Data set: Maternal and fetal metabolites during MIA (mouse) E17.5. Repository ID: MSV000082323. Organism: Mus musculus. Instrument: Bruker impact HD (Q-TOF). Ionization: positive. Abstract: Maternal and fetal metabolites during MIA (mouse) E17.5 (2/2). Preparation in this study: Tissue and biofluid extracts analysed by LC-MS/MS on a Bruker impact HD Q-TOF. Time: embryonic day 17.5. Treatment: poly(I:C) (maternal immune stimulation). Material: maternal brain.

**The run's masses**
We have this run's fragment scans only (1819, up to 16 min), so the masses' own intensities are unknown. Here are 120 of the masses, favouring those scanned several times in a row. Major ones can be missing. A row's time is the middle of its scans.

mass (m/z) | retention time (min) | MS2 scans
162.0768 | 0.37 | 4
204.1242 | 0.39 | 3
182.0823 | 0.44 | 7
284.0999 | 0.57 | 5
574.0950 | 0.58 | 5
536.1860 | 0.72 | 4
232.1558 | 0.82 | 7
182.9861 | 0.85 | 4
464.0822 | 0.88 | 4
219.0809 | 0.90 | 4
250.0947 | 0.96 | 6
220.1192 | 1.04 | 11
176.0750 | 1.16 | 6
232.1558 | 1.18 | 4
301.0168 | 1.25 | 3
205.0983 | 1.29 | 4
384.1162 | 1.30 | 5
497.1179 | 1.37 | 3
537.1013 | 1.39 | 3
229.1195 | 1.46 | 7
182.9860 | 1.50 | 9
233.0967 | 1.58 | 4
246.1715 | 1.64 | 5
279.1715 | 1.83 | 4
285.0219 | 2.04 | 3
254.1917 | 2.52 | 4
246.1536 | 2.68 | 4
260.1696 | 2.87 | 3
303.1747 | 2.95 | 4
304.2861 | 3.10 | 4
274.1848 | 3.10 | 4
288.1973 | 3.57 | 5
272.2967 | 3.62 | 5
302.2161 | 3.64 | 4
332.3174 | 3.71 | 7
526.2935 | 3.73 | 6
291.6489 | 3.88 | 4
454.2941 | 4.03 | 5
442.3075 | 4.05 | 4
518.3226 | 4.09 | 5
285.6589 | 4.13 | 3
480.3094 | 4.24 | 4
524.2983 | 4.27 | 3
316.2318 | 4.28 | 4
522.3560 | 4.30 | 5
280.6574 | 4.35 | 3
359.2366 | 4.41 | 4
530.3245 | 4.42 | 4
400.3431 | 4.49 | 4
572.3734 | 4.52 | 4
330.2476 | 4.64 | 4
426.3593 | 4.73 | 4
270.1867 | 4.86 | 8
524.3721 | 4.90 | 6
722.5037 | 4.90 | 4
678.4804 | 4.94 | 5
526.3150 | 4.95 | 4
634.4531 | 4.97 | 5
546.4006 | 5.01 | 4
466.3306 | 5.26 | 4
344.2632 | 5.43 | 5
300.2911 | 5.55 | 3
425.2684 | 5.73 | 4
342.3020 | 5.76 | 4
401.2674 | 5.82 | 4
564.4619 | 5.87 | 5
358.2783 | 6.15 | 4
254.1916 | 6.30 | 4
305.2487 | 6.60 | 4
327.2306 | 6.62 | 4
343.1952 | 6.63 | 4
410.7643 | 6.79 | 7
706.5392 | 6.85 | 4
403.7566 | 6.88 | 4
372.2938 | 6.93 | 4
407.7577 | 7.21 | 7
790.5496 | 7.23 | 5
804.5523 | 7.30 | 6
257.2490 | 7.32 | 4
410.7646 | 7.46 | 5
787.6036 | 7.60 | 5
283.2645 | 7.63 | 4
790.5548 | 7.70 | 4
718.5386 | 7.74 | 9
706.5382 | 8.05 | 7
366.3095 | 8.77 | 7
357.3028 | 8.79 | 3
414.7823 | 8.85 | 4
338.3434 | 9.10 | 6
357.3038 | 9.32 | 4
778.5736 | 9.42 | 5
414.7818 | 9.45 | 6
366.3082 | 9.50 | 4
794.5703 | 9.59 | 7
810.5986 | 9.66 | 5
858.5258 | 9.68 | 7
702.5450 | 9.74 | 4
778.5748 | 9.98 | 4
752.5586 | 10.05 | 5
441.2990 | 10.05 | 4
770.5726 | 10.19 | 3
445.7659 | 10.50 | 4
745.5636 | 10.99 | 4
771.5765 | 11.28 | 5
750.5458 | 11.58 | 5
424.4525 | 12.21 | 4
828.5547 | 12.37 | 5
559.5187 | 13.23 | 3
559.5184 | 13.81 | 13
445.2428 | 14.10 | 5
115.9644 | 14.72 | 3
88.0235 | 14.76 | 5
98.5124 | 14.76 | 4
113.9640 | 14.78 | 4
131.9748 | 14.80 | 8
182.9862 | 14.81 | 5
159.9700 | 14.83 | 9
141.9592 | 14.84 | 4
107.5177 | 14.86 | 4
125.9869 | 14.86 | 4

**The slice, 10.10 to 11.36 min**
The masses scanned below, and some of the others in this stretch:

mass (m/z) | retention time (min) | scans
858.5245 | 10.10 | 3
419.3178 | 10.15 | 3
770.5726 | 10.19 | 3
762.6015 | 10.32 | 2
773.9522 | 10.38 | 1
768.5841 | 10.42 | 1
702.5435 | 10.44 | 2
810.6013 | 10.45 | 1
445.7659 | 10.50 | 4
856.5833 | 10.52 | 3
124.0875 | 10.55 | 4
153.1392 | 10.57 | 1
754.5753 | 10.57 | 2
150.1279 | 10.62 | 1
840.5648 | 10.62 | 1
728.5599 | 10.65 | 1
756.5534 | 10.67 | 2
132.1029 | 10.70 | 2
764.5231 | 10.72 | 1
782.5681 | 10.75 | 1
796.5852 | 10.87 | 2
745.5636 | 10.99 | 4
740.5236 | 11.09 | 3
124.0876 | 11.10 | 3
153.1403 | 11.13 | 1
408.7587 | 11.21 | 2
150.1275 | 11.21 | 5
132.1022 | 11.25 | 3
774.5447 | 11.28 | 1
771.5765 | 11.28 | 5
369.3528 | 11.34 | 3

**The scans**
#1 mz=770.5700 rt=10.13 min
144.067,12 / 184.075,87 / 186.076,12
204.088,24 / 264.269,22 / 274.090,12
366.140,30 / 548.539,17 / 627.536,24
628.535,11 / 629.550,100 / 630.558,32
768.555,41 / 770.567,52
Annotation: Best ion formula, uncertain: C43H81NO8P+. Likely class: Glycerophospholipids.
Fragment ions: m/z 264.269 C18H34N+ | m/z 548.539 C36H70NO2+ | m/z 627.536 C41H71O4+ | m/z 629.550 C41H73O4+ | m/z 630.558 C37H77NO4P+ | m/z 770.567 C43H81NO8P+ (precursor)

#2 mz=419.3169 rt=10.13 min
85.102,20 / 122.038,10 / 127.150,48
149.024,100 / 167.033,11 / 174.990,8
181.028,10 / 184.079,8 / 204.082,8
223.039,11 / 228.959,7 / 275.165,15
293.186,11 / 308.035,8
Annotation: Ion C26H43O4+, likely [M+H]+ of C26H42O4; structure open. Likely class: Benzene and substituted derivatives.
Fragment ions: m/z 85.102 C6H13+ | m/z 149.024 C8H5O3+ | m/z 167.033 C8H7O4+ | m/z 275.165 C17H23O3+
Structure candidates for C26H42O4 [M+H]+, most likely first: bis(4,6-dimethylheptyl) benzene-1,2-dicarboxylate, CC(C)CC(C)CCCOC(=O)c1ccccc1C(=O)OCCCC(C)CC(C)C: 7% | Diisononyl phthalate, CC(C)CCCCCCOC(=O)c1ccccc1C(=O)OCCCCCCC(C)C: 6% | Octyl decyl phthalate, CCCCCCCCCCOC(=O)c1ccccc1C(=O)OCCCCCCCC: 3% | other: 84%

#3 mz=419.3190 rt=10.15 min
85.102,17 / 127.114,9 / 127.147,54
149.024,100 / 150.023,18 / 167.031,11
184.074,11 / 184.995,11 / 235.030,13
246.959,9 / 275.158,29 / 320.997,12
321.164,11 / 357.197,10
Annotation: Best ion formula, uncertain: C26H43O4+. Likely class: Benzene and substituted derivatives.
Fragment ions: m/z 85.102 C6H13+ | m/z 127.147 C9H19+ | m/z 149.024 C8H5O3+
Structure candidates for C26H42O4 [M+H]+, most likely first: Diisononyl phthalate, CC(C)CCCCCCOC(=O)c1ccccc1C(=O)OCCCCCCC(C)C: 10% | Di(2,6-dimethyl-4-heptyl) phthalate, CC(C)CC(CC(C)C)OC(=O)c1ccccc1C(=O)OC(CC(C)C)CC(C)C: 4% | other: 86%

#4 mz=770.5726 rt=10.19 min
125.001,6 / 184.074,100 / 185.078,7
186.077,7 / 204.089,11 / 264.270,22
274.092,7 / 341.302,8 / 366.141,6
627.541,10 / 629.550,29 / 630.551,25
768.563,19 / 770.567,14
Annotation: Best ion formula, uncertain: C43H81NO8P+. Likely class: Glycerophospholipids. A better scan would help confirm this.
Fragment ions: m/z 184.074 C5H15NO4P+ | m/z 264.270 C18H34N+ | m/z 341.302 C21H41O3+ | m/z 629.550 C41H73O4+ | m/z 770.567 C43H81NO8P+ (precursor)

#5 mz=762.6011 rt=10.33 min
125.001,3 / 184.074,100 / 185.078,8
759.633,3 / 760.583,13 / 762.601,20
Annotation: Level 3: PC 34:0 | C42H84NO8P | [M+H]+. Sum composition; the individual chains are not resolved.
Fragment ions: m/z 184.074 C5H15NO4P+ | m/z 762.601 C42H85NO8P+ (precursor)

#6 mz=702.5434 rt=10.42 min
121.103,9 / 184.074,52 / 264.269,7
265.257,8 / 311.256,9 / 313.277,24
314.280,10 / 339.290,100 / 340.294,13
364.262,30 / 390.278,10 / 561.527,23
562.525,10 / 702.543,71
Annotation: Ion formula C39H77NO7P+; adduct and structure open. Likely class: Glycerophospholipids.
Fragment ions: m/z 264.269 C18H34N+ | m/z 313.277 C22H35N+• | m/z 339.290 C21H39O3+ | m/z 390.278 C20H41NO4P+ | m/z 561.527 C37H69O3+ | m/z 702.543 C39H77NO7P+ (precursor)

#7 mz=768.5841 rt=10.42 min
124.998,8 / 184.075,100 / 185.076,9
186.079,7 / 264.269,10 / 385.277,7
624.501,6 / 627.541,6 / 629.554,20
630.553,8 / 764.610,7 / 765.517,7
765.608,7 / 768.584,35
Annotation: Best ion formula, uncertain: C44H81NO7P+. What was isolated is the M+2 isotope of that ion.

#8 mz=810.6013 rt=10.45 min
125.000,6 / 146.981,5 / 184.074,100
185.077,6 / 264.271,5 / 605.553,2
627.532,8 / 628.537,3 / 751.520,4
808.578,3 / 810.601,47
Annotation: Ion C46H85NO8P+, likely [M+H]+ of C46H84NO8P; structure open. Likely class: Glycerophospholipids.
Fragment ions: m/z 125.000 C2H6O4P+ | m/z 184.074 C5H15NO4P+ | m/z 627.532 C41H71O4+ | m/z 810.601 C46H85NO8P+ (precursor)

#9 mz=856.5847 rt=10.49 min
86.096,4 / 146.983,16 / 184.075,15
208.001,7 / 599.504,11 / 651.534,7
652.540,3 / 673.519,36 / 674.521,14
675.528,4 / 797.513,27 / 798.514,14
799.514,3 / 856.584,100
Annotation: A weak lead: PC 40:6, C48H84NO8P, [M+Na]+.
Fragment ions: m/z 86.096 C5H12N+ | m/z 146.983 C2H5NaO4P+ | m/z 797.513 C45H75NaO8P+ | m/z 798.514 C45H76NaO8P+• | m/z 856.584 C48H84NNaO8P+ (precursor)

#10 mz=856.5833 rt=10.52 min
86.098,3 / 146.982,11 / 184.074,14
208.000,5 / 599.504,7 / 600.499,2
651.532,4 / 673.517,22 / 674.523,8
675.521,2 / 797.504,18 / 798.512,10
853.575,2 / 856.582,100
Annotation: A weak lead: PC 40:6, C48H84NO8P, [M+Na]+.
Fragment ions: m/z 86.098 C5H12N+ | m/z 146.982 C2H5NaO4P+ | m/z 797.504 C45H75NaO8P+ | m/z 798.512 C45H76NaO8P+• | m/z 856.582 C48H84NNaO8P+ (precursor)

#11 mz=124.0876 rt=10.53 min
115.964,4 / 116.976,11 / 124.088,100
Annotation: Best ion formula, uncertain: C6H10N3+.

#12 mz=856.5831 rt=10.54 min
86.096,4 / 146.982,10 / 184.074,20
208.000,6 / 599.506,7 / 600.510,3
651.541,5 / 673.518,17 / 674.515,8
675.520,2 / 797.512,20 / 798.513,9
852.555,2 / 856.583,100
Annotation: Ion formula C48H84NNaO8P+; adduct and structure open. Likely class: Glycerophospholipids.
Fragment ions: m/z 86.096 C5H12N+ | m/z 146.982 C2H5NaO4P+ | m/z 599.506 C39H67O4+ | m/z 797.512 C45H75NaO8P+ | m/z 856.583 C48H84NNaO8P+ (precursor)

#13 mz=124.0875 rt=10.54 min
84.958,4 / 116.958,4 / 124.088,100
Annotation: Ion formula C6H10N3+; adduct and structure open. A better scan would help confirm this.

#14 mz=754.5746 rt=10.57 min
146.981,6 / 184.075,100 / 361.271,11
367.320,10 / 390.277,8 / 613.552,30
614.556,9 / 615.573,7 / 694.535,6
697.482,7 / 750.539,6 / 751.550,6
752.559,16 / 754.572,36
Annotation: Ion formula C43H81NO7P+; adduct and structure open. Likely class: Glycerophospholipids.
Fragment ions: m/z 184.075 C12H10NO+ | m/z 367.320 C23H43O3+ | m/z 613.552 C41H73O3+ | m/z 615.573 C41H75O3+ | m/z 754.572 C43H81NO7P+ (precursor)

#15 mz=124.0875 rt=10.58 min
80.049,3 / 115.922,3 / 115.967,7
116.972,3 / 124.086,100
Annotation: Ion formula C6H10N3+; adduct and structure open. A better scan would help confirm this.

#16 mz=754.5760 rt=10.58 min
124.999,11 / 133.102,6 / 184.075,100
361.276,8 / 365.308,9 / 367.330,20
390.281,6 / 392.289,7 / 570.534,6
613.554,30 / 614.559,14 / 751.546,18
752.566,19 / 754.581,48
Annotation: Best ion formula, uncertain: C43H81NO7P+. Likely class: Glycerophospholipids.
Fragment ions: m/z 124.999 C2H6O4P+ | m/z 133.102 C10H13+ | m/z 390.281 C27H36NO+ | m/z 613.554 C41H73O3+ | m/z 754.581 C43H81NO7P+ (precursor)

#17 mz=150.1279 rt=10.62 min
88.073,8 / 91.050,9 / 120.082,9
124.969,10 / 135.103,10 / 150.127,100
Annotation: Ion formula C10H16N+; adduct and structure open.

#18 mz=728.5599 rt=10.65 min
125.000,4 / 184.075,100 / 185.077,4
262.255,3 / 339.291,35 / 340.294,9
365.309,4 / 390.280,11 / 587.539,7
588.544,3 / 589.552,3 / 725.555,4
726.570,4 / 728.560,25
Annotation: Ion formula C41H79NO7P+; adduct and structure open. Likely class: Glycerophospholipids.
Fragment ions: m/z 390.280 C27H36NO+ | m/z 587.539 C39H71O3+ | m/z 728.560 C41H79NO7P+ (precursor)

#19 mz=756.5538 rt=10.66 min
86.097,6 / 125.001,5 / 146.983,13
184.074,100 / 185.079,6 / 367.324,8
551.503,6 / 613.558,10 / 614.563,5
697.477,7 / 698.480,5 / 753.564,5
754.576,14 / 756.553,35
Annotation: Likely the lipid PC 34:3 (C42H78NO8P, [M+H]+).
Fragment ions: m/z 86.097 C5H12N+ | m/z 125.001 C2H6O4P+ | m/z 184.074 C5H15NO4P+ | m/z 551.503 C35H67O4+ | m/z 613.558 C41H73O3+ | m/z 697.477 C39H70O8P+ | m/z 698.480 C38H69NO8P+ | m/z 756.553 C42H79NO8P+ (precursor)

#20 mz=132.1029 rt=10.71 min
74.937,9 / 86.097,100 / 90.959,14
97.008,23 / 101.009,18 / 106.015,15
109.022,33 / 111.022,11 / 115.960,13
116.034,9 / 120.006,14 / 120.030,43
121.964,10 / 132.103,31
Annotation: Ion C6H14NO2+, likely [M+H]+ of C6H13NO2; structure open. Some main peaks are unassigned, so the spectrum may be mixed.

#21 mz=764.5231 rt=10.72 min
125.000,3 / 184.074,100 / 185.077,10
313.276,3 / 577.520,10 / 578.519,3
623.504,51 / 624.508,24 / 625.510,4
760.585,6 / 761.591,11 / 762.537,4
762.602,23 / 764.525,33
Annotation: Ion formula C43H75NO8P+; adduct and structure open. Likely class: Glycerophospholipids.
Fragment ions: m/z 184.074 C5H15NO4P+ | m/z 577.520 C37H69O4+ | m/z 623.504 C41H67O4+ | m/z 764.525 C43H75NO8P+ (precursor)

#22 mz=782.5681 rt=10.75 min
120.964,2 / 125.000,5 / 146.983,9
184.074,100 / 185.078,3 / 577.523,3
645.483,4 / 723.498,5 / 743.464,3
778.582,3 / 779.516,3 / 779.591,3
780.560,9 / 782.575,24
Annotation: Best ion formula, uncertain: C44H81NO8P+. Likely class: Glycerophospholipids.
Fragment ions: m/z 125.000 C2H6O4P+ | m/z 184.074 C5H15NO4P+ | m/z 723.498 C41H72O8P+ | m/z 782.575 C44H81NO8P+ (precursor)

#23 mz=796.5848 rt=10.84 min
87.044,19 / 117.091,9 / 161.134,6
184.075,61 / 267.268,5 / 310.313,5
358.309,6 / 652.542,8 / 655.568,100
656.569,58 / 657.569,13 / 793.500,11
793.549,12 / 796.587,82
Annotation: Ion formula C45H83NO8P+; adduct and structure open. Likely class: Glycerophospholipids.
Fragment ions: m/z 87.044 C4H7O2+ | m/z 117.091 C6H13O2+ | m/z 161.134 C12H17+ | m/z 267.268 C18H35O+ | m/z 310.313 C20H40NO+ | m/z 358.309 C24H40NO+ | m/z 652.542 C39H75NO4P+ | m/z 655.568 C43H75O4+ | m/z 656.569 C39H79NO4P+ | m/z 796.587 C45H83NO8P+ (precursor)

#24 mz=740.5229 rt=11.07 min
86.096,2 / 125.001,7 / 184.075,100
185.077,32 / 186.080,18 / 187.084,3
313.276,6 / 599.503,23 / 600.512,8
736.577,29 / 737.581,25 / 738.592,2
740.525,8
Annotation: Ion formula C41H75NO8P+; adduct and structure open. Likely class: Glycerophospholipids.
Fragment ions: m/z 125.001 C2H6O4P+ | m/z 184.075 C12H10NO+ | m/z 599.503 C39H67O4+ | m/z 600.512 C35H71NO4P+ | m/z 740.525 C41H75NO8P+ (precursor)

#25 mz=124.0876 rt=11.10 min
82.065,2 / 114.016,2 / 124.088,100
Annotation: Ion C6H10N3+, likely [M+H]+ of C6H9N3; structure open.
Fragment ions: m/z 82.065 C5H8N+ | m/z 124.088 C6H10N3+ (precursor)
Structure candidates for C6H9N3 [M+H]+, most likely first: 2-amino-4,6-dimethylpyrimidine, Cc1cc(C)nc(N)n1: 16% | other: 84%

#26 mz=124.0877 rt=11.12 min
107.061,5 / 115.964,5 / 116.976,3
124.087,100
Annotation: Best ion formula, uncertain: C6H10N3+.

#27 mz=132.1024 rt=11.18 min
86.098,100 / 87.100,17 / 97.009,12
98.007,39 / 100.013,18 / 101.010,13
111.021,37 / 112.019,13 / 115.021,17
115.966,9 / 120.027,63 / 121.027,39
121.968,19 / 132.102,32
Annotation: Ion C6H14NO2+, likely [M+H]+ of C6H13NO2; structure open. Some main peaks are unassigned, so the spectrum may be mixed.

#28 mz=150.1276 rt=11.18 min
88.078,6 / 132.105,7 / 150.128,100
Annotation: Best ion formula, uncertain: C10H16N+. A better scan would help confirm this.

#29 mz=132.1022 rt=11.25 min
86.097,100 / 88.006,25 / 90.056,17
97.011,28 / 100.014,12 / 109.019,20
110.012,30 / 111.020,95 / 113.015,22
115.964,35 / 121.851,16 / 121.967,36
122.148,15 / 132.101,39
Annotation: Ion C6H14NO2+, likely [M+H]+ of C6H13NO2; structure open. Some main peaks are unassigned, so the spectrum may be mixed.

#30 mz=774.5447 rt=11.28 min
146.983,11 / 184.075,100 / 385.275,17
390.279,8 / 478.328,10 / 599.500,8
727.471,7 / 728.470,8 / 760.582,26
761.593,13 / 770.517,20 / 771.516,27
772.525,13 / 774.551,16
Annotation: Best ion formula, uncertain: C45H77NO7P+. Likely class: Glycerophospholipids.
Fragment ions: m/z 385.275 C25H37O3+ | m/z 478.328 C24H49NO6P+ | m/z 599.500 C39H67O4+ | m/z 774.551 C45H77NO7P+ (precursor)

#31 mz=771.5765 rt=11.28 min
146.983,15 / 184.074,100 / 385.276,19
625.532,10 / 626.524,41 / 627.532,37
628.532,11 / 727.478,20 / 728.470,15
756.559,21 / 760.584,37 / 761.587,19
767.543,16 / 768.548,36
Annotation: No confident match or formula.

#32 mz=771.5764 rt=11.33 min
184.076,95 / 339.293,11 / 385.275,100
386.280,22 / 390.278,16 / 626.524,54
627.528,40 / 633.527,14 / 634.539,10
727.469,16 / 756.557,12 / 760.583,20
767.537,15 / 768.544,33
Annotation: Not annotated.

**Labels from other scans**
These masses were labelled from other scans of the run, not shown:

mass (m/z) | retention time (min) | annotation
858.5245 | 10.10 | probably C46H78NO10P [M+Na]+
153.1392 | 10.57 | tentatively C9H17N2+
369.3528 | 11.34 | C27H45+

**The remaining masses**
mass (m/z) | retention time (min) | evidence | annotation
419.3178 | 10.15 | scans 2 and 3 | probably C26H42O4 [M+H]+
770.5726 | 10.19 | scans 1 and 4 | tentatively C43H81NO8P+
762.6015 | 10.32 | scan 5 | PC 34:0, C42H84NO8P [M+H]+
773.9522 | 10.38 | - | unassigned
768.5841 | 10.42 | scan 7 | perhaps an isotope peak of C44H81NO7P+
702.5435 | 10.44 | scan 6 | C39H77NO7P+
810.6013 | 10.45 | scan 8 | probably C46H84NO8P [M+H]+
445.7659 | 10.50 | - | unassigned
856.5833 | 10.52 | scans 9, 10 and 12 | tentatively PC 40:6, C48H84NO8P [M+Na]+
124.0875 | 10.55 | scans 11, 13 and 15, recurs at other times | tentatively C6H10N3+ (perhaps background, or a peak's tail)
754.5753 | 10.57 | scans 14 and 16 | C43H81NO7P+
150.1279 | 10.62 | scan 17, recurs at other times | probably C10H16N+ (perhaps background, or a peak's tail)
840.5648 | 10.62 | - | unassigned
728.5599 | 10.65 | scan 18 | C41H79NO7P+
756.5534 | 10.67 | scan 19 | likely PC 34:3, C42H78NO8P [M+H]+
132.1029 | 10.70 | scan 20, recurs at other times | probably C6H13NO2 [M+H]+ (the spectrum may be mixed) (perhaps background, or a peak's tail)
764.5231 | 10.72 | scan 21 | C43H75NO8P+
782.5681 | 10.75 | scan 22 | tentatively C44H81NO8P+
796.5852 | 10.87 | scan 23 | C45H83NO8P+
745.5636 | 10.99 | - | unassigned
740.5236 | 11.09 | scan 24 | C41H75NO8P+
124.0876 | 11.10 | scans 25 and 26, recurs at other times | probably C6H9N3 [M+H]+ (perhaps background, or a peak's tail)
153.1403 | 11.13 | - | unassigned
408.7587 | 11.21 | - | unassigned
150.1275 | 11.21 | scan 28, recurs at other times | tentatively C10H16N+ (perhaps background, or a peak's tail)
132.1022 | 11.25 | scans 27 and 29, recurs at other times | probably C6H13NO2 [M+H]+ (the spectrum may be mixed) (perhaps background, or a peak's tail)
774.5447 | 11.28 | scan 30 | tentatively C45H77NO7P+
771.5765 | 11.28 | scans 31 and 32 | unassigned